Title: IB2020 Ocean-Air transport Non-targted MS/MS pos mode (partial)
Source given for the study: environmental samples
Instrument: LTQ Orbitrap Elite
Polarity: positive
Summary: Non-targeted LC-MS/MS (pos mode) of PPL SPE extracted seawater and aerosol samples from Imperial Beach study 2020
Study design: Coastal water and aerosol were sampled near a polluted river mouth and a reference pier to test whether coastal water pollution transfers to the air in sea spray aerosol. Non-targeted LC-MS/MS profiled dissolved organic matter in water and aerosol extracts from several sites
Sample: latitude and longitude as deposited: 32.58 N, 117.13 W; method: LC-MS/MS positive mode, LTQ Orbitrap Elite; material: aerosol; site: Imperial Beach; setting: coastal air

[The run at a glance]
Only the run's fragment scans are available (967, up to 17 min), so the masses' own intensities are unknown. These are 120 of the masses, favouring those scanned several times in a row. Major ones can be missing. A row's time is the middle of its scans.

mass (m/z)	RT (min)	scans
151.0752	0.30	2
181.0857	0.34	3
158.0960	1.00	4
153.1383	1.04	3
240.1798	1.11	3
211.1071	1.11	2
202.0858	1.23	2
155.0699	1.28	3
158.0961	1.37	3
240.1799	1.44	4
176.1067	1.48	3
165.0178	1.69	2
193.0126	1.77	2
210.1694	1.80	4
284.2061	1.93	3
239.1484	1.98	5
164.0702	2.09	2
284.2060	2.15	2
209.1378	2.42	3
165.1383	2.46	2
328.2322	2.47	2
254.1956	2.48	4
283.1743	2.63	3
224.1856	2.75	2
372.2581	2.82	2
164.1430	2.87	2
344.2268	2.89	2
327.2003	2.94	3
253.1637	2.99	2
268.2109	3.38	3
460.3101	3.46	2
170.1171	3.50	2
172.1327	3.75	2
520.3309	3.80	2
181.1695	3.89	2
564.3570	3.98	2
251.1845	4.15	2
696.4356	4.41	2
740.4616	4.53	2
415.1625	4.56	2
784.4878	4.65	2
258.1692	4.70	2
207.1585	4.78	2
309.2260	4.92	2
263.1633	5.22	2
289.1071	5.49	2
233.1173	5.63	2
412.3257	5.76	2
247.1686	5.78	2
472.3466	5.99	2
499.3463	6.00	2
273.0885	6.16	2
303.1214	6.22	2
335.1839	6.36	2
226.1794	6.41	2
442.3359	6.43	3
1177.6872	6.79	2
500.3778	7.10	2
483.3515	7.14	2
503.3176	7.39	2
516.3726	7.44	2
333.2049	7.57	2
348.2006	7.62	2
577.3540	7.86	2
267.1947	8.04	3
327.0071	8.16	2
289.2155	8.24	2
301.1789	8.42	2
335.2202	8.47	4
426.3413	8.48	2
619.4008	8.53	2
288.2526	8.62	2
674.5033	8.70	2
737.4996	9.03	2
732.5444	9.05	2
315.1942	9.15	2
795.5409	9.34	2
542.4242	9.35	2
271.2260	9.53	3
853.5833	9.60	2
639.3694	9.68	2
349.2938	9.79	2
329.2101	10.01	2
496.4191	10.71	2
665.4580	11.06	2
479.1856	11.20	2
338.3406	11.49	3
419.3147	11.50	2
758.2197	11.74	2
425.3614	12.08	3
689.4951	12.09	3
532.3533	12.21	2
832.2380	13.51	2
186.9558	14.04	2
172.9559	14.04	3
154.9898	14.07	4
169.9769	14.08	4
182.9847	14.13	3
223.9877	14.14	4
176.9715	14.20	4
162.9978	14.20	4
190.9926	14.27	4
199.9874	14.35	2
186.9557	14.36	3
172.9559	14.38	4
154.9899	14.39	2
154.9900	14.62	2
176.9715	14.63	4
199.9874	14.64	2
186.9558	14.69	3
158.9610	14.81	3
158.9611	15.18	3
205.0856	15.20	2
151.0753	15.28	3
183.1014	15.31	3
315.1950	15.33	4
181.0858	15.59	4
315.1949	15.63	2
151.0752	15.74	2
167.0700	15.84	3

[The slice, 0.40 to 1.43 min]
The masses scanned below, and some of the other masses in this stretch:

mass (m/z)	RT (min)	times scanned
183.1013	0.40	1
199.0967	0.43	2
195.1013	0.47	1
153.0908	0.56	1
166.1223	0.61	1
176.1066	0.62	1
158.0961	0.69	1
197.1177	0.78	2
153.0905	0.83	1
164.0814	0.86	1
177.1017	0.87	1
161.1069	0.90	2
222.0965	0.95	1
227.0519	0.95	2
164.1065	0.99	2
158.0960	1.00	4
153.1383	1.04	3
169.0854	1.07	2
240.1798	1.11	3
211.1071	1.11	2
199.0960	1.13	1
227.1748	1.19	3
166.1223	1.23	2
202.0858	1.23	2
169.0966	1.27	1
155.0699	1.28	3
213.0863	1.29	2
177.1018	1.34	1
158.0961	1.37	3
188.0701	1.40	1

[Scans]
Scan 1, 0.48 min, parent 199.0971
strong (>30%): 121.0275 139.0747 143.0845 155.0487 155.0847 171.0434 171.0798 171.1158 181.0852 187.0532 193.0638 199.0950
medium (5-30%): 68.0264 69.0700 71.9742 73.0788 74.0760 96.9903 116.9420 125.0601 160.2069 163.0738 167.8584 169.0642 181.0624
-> Small ions: 155.0847 C12H11+, 69.0700 C5H9+.

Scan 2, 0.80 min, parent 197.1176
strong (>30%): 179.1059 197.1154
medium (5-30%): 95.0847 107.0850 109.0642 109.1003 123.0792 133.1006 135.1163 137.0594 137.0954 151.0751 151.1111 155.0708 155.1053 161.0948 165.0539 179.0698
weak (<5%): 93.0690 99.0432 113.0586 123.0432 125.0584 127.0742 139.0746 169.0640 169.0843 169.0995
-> Mass differences fit C3H6 to 155.0708, CH2O2 to 151.1111, C2H6O to 151.0751, CH2O2 + H2O to 133.1006. Small ions: 151.1111 C10H15O+, 151.0751 C9H11O2+, 137.0954 C9H13O+, 137.0594 C8H9O2+, 135.1163 C10H15+, 133.1006 C10H13+, 123.0432 C7H7O2+, 109.0642 C7H9O+, 107.0850 C8H11+, 99.0432 C5H7O2+, 95.0847 C7H11+.

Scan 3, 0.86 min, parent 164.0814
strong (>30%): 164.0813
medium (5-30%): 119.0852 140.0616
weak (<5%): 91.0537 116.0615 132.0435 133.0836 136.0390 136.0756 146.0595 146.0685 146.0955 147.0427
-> Ion formula probably C8H10N3O+. Possibly formed in the source.

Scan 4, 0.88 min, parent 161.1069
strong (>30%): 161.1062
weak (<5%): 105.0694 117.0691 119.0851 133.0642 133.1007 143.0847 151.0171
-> Ion formula C10H13N2+; adduct and structure open.

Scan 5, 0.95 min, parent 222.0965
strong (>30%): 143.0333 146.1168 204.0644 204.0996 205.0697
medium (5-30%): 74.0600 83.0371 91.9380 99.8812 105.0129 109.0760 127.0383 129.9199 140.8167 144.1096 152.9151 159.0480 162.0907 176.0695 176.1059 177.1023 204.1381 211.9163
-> Ion formula probably C8H16NO6+. Another ion of the same compound would help confirm this.

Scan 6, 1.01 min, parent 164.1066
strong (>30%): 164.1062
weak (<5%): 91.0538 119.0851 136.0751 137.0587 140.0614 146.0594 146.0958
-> Likely formula C10H13NO ([M+H]+, ion C10H14NO+).
Peaks: 91.0538 C7H7+ (loss of C3H7NO); 119.0851 C9H11+ (loss of CH3NO); 136.0751 C8H10NO+ (loss of C2H4); 146.0958 C10H12N+ (loss of H2O); 164.1062 C10H14NO+ precursor

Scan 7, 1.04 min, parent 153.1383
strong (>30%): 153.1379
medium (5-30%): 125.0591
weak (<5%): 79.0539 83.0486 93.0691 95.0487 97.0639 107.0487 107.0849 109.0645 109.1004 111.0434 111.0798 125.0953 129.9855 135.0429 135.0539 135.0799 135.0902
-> Ion formula probably C9H17N2+. This spectrum alone may not be enough to confirm it.

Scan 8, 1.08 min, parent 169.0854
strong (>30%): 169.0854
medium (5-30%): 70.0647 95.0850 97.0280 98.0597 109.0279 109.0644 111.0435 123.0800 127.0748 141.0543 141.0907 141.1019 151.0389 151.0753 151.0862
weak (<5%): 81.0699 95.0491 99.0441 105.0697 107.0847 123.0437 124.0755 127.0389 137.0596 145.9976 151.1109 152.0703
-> Mass differences fit H2O to 151.0753, C2H2O to 127.0748, CH2O2 to 123.0800, C2H4O2 to 109.0644. Small ions: 151.0753 C9H11O2+, 141.0907 C8H13O2+, 141.0543 C7H9O3+, 137.0596 C8H9O2+, 127.0748 C7H11O2+, 127.0389 C6H7O3+, 124.0755 C7H10NO+, 123.0800 C8H11O+, 123.0437 C7H7O2+, 111.0435 C6H7O2+, 109.0644 C7H9O+, 109.0279 C6H5O2+, 107.0847 C8H11+, 105.0697 C8H9+, 99.0441 C5H7O2+, 98.0597 C5H8NO+, 97.0280 C5H5O2+, 95.0850 C7H11+, 95.0491 C6H7O+, 81.0699 C6H9+.

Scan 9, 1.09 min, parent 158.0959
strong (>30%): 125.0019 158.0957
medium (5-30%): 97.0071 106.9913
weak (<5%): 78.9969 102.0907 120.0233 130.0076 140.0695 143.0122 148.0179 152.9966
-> Ion formula C11H12N+; adduct and structure open. Another ion of the same compound would help confirm this.

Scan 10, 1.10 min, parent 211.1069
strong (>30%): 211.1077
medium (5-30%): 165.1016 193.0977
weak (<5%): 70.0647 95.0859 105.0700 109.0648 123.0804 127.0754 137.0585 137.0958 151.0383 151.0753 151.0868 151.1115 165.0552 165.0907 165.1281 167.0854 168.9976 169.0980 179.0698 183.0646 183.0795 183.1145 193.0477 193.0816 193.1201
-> Ion formula C10H15N2O3+; adduct and structure open.

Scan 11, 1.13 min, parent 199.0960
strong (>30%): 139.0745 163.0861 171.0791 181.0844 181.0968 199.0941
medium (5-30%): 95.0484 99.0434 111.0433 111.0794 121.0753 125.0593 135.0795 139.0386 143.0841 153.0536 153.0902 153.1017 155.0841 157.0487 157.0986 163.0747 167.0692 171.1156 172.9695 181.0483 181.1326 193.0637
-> Likely formula C10H14O4 ([M+H]+, ion C10H15O4+).

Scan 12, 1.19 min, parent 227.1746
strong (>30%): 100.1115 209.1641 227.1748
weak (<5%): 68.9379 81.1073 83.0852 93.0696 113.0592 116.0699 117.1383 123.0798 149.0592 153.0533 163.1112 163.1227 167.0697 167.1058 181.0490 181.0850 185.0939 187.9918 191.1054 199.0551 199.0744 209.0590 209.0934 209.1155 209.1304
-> Likely formula C12H22N2O2 ([M+H]+, ion C12H23N2O2+).
Possible structures for C12H22N2O2 [M+H]+ (probability): 1,8-diazacyclotetradecane-2,7-dione, O=C1CCCCC(=O)NCCCCCCN1 (0.37); none of these (0.63)
Peaks: 100.1115 C6H14N+; 209.1641 C12H21N2O+ (loss of H2O); 227.1748 C12H23N2O2+ precursor

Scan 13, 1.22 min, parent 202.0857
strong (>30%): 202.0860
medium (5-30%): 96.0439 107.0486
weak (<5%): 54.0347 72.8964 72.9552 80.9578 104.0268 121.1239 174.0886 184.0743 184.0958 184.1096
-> Ion formula probably C12H12NO2+.
Possible structures for C12H11NO2 [M+H]+ (probability): 1-[(4-hydroxyphenyl)methyl]pyrrole-2-carbaldehyde, O=Cc1cccn1Cc1ccc(O)cc1 (0.09); 4-(pyridin-3-yloxymethyl)phenol, Oc1ccc(COc2cccnc2)cc1 (0.09); 1-[(4-hydroxyphenyl)methyl]pyridin-4-one, O=c1ccn(Cc2ccc(O)cc2)cc1 (0.03); none of these (0.79)
Peaks: 96.0439 C5H6NO+; 107.0486 C7H7O+ (loss of C5H5NO); 202.0860 C12H12NO2+ precursor

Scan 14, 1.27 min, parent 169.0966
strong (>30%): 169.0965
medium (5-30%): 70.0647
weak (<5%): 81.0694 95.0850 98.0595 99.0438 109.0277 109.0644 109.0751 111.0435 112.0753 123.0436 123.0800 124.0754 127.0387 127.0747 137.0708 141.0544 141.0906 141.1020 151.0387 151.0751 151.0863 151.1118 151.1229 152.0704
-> Likely formula C8H12N2O2 ([M+H]+, ion C8H13N2O2+).
Possible structures for C8H12N2O2 [M+H]+ (probability): Cyclo(-Ala-Pro), CC1N=C(O)C2CCCN2C1=O (0.47); none of these (0.53)
Peaks: 70.0647 C4H8N+ (loss of C4H5NO2); 81.0694 C6H9+ (loss of C2H4N2O2); 95.0850 C7H11+ (loss of CH2N2O2); 98.0595 C5H8NO+ (loss of C3H5NO); 99.0438 C5H7O2+ (loss of C3H6N2); 109.0277 C6H5O2+ (loss of C2H8N2); 109.0644 C7H9O+ (loss of CH4N2O); 109.0751 C6H9N2+ (loss of C2H4O2); 111.0435 C6H7O2+ (loss of C2H6N2); 112.0753 C6H10NO+ (loss of C2H3NO); 123.0436 C7H7O2+ (loss of CH6N2); 124.0754 C7H10NO+ (loss of CH3NO); 127.0747 C7H11O2+ (loss of CH2N2); 137.0708 C7H9N2O+ (loss of CH4O); 141.1020 C7H13N2O+ (loss of CO); 151.0863 C8H11N2O+ (loss of H2O); 152.0704 C8H10NO2+ (loss of NH3); 169.0965 C8H13N2O2+ precursor

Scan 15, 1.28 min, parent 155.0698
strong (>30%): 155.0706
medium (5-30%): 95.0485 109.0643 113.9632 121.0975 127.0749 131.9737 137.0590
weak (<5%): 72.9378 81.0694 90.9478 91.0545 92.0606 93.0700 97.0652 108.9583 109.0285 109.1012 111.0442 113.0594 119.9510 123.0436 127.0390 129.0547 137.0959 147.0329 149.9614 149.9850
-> Ion formula C8H11O3+; adduct and structure open.
Peaks: 81.0694 C6H9+ (loss of C2H2O3); 91.0545 C7H7+ (loss of CH2O2 + H2O); 93.0700 C7H9+ (loss of CH2O3); 95.0485 C6H7O+ (loss of C2H4O2); 97.0652 C6H9O+ (loss of C2H2O2); 109.0285 C6H5O2+ (loss of C2H6O); 109.0643 C7H9O+ (loss of CH2O2); 111.0442 C6H7O2+ (loss of C2H4O); 113.0594 C6H9O2+ (loss of C2H2O); 123.0436 C7H7O2+ (loss of CH4O); 127.0390 C6H7O3+ (loss of C2H4); 127.0749 C7H11O2+ (loss of CO); 129.0547 C6H9O3+ (loss of C2H2); 137.0590 C8H9O2+ (loss of H2O); 155.0706 C8H11O3+ precursor

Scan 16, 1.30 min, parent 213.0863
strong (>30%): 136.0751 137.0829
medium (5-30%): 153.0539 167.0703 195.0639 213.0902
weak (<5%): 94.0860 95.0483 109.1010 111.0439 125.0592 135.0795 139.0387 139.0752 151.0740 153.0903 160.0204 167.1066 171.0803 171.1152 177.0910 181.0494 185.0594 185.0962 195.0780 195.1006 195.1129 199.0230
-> Formula candidates: C9H13N2O4+ 0.92. The first would be C9H12N2O4 as [M+H]+. Under C9H13N2O4+: assigned product ions: 153.0539 C8H9O3+, 136.0751 C8H10NO+, 125.0592 C7H9O2+.

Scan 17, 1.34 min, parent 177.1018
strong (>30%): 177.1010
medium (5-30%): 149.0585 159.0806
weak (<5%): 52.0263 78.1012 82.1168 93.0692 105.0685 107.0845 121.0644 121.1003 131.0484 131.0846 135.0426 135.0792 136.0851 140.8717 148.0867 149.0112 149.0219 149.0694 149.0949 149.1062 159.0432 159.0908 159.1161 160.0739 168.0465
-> Ion formula probably C10H13N2O+.

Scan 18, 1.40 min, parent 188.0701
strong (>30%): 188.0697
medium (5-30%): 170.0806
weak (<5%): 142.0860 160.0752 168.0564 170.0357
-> Ion formula probably C11H10NO2+. Possibly formed in the source.

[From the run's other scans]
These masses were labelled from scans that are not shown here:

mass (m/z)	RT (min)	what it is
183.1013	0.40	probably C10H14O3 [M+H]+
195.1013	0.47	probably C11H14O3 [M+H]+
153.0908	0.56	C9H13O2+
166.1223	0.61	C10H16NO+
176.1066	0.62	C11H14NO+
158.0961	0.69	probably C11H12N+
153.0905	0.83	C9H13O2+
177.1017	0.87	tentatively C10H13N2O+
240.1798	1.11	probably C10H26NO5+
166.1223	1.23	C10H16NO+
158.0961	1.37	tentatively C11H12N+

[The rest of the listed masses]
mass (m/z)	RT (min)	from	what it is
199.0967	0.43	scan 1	no label
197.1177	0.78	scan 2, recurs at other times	no label (perhaps background, or a peak's tail)
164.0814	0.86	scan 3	tentatively C8H10N3O+
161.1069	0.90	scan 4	probably C10H13N2+
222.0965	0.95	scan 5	tentatively C8H16NO6+
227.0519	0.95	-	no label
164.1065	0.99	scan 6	probably C10H13NO [M+H]+
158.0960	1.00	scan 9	probably C11H12N+
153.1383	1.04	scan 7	tentatively C9H17N2+
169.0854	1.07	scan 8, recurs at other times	no label (perhaps background, or a peak's tail)
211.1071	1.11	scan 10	probably C10H15N2O3+
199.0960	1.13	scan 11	probably C10H14O4 [M+H]+
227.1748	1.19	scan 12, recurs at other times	probably C12H22N2O2 [M+H]+ (perhaps background, or a peak's tail)
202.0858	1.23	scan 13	tentatively C12H12NO2+
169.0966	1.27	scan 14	probably C8H12N2O2 [M+H]+
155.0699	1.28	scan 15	C8H11O3+
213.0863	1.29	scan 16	no label
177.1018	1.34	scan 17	tentatively C10H13N2O+
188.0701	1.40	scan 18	tentatively C11H10NO2+